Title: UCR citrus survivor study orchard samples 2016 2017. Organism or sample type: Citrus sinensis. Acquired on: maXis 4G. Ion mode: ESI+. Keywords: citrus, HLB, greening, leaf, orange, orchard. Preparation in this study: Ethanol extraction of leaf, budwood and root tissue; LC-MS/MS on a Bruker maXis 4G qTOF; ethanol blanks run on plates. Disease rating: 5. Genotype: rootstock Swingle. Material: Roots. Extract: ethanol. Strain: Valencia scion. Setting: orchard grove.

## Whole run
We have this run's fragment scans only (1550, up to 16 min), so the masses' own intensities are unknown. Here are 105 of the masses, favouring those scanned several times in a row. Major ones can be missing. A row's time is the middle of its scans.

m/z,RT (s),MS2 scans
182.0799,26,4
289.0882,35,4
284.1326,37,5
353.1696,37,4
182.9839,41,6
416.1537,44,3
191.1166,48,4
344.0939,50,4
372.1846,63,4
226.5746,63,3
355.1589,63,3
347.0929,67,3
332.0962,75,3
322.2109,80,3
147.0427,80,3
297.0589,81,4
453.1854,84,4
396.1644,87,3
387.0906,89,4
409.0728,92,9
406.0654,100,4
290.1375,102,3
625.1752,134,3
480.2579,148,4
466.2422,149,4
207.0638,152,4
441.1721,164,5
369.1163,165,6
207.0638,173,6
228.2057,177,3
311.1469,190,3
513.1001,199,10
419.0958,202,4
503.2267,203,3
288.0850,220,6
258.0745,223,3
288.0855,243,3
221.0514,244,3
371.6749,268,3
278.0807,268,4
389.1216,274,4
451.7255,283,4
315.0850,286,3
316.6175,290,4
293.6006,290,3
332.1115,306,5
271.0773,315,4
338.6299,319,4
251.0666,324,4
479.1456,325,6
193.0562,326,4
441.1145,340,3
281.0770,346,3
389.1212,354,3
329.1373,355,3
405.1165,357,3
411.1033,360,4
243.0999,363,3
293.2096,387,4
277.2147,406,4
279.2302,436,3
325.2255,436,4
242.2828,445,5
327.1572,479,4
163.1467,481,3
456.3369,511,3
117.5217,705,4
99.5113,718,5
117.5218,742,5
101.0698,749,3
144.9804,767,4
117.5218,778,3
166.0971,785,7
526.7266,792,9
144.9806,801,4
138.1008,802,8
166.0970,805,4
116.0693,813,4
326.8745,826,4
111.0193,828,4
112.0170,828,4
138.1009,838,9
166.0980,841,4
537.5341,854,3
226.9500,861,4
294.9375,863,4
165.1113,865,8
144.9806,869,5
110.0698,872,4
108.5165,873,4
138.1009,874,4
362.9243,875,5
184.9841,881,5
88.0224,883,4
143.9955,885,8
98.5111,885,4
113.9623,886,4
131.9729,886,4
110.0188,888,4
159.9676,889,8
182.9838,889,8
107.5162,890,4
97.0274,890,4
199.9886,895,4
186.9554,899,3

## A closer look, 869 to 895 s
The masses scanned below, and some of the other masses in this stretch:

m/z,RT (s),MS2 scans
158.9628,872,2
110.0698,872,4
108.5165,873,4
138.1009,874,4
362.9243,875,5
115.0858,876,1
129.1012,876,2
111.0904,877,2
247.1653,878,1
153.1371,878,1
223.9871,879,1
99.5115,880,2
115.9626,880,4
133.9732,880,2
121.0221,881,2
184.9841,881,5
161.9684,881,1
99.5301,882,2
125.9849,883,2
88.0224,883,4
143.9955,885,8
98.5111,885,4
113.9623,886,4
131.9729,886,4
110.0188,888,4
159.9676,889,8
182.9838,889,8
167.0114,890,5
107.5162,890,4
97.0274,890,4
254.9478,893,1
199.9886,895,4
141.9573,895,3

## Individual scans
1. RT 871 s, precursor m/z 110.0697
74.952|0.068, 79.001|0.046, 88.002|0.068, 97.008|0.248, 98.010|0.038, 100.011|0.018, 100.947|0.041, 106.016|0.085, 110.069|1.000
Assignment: Ion formula C5H8N3+; adduct and structure open. A better scan would help confirm this.

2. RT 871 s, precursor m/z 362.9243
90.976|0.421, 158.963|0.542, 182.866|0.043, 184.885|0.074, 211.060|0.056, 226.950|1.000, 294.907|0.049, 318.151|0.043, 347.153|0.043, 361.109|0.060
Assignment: Likely salt cluster ion.

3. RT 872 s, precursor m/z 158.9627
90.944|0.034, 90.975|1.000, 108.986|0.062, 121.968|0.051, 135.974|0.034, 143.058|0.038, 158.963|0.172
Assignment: Likely salt cluster ion.

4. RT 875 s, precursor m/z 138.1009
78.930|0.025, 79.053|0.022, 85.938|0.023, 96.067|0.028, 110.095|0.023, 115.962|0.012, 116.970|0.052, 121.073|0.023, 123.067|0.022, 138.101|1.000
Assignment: Ion formula C7H12N3+; adduct and structure open. A better scan would help confirm this.

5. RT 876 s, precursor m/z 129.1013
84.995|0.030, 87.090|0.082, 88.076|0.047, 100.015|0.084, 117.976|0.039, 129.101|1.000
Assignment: Assigned ions: 88.076 C4H10NO+, 87.090 C4H11N2+. Ion formula C6H13N2O+; adduct and structure open.

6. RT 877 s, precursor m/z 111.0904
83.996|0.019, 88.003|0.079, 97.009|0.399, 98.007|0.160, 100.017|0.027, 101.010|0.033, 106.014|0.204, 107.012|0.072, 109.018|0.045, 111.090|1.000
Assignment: Tentative composition C6H11N2+. A better scan would help confirm this.

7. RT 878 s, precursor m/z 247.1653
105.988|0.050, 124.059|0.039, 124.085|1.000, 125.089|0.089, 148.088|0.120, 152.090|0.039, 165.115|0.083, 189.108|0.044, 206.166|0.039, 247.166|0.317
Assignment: Tentative composition C12H19N6+. A better scan would help confirm this.

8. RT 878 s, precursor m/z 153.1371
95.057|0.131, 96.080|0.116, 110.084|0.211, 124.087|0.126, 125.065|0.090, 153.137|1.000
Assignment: Ion formula C9H17N2+; adduct and structure open.

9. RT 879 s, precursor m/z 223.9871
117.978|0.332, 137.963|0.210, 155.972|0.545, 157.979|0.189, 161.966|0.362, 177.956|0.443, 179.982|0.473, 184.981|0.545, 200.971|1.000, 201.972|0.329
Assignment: Likely inorganic or metal-containing ion.

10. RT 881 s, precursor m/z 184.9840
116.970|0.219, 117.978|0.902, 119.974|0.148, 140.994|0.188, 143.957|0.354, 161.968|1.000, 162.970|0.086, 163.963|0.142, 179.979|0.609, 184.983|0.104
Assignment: Likely inorganic or metal-containing ion.

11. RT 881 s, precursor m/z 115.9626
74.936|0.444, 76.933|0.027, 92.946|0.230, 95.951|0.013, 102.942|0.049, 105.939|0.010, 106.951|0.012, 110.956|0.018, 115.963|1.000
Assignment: Likely inorganic or metal-containing ion. A better scan would help confirm this.

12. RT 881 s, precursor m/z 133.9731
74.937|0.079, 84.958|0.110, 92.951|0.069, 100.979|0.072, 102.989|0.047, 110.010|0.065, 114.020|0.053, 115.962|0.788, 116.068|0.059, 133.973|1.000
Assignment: Likely inorganic or metal-containing ion.

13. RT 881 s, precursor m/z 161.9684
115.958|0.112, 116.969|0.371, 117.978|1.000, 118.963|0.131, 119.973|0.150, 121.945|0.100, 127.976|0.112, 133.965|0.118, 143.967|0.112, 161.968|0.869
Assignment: Likely inorganic or metal-containing ion. A better scan would help confirm this.

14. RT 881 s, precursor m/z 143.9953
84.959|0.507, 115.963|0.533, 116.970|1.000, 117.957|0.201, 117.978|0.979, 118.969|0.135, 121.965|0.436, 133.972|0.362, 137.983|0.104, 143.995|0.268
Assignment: Likely inorganic or metal-containing ion.

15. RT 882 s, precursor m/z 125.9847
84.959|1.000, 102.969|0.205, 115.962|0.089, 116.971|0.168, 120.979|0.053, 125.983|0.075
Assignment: Likely inorganic or metal-containing ion.

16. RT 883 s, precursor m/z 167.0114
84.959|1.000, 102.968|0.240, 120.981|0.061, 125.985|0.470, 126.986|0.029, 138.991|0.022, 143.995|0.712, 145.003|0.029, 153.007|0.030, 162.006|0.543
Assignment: Likely inorganic or metal-containing ion.

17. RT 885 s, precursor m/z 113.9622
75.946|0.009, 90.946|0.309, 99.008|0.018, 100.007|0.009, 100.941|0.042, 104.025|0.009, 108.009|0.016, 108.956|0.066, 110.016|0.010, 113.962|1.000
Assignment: Likely iron adduct ion: FeC2H4NO+. A better scan would help confirm this.

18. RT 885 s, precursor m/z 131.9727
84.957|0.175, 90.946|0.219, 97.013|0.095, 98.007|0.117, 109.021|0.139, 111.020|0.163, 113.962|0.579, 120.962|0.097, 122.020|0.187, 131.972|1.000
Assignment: Likely iron adduct ion: FeC2H6NO2+. A better scan would help confirm this.

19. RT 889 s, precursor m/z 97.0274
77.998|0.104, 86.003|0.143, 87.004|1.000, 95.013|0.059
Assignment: Tentative composition C5H5O2+. A better scan would help confirm this. Some main peaks are unassigned, so the spectrum may be mixed.

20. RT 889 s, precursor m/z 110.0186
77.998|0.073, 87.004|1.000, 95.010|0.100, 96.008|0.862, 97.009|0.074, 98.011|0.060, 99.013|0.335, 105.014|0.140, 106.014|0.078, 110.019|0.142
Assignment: Likely inorganic or metal-containing ion.

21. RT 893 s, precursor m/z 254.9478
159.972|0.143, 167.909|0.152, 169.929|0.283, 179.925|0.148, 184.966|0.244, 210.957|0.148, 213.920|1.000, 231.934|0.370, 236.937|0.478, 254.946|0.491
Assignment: Tentative composition C7H6Cl3N2O2+. A better scan would help confirm this.

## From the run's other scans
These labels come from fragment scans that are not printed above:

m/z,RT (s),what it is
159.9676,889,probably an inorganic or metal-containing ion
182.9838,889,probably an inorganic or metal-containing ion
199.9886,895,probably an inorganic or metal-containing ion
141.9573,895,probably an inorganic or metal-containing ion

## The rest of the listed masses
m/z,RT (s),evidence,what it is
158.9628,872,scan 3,probably a salt cluster ion
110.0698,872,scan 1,probably C5H8N3+
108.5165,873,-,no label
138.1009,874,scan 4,probably C7H12N3+
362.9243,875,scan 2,probably a salt cluster ion
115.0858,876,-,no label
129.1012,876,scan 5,probably C6H13N2O+
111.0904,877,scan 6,tentatively C6H11N2+
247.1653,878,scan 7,tentatively C12H19N6+
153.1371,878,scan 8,probably C9H17N2+
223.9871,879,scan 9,probably an inorganic or metal-containing ion
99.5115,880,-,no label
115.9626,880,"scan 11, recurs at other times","probably an inorganic or metal-containing ion (perhaps background, or a peak's tail)"
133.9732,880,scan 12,probably an inorganic or metal-containing ion
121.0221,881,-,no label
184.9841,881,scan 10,probably an inorganic or metal-containing ion
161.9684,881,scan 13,probably an inorganic or metal-containing ion
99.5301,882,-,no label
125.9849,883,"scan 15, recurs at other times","probably an inorganic or metal-containing ion (perhaps background, or a peak's tail)"
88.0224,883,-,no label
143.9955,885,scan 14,probably an inorganic or metal-containing ion
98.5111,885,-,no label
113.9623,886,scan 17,probably an iron adduct ion
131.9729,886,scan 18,probably an iron adduct ion
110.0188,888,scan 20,probably an inorganic or metal-containing ion
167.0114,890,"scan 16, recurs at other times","probably an inorganic or metal-containing ion (perhaps background, or a peak's tail)"
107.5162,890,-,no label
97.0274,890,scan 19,tentatively C5H5O2+ (the spectrum may be mixed)
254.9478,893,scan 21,tentatively C7H6Cl3N2O2+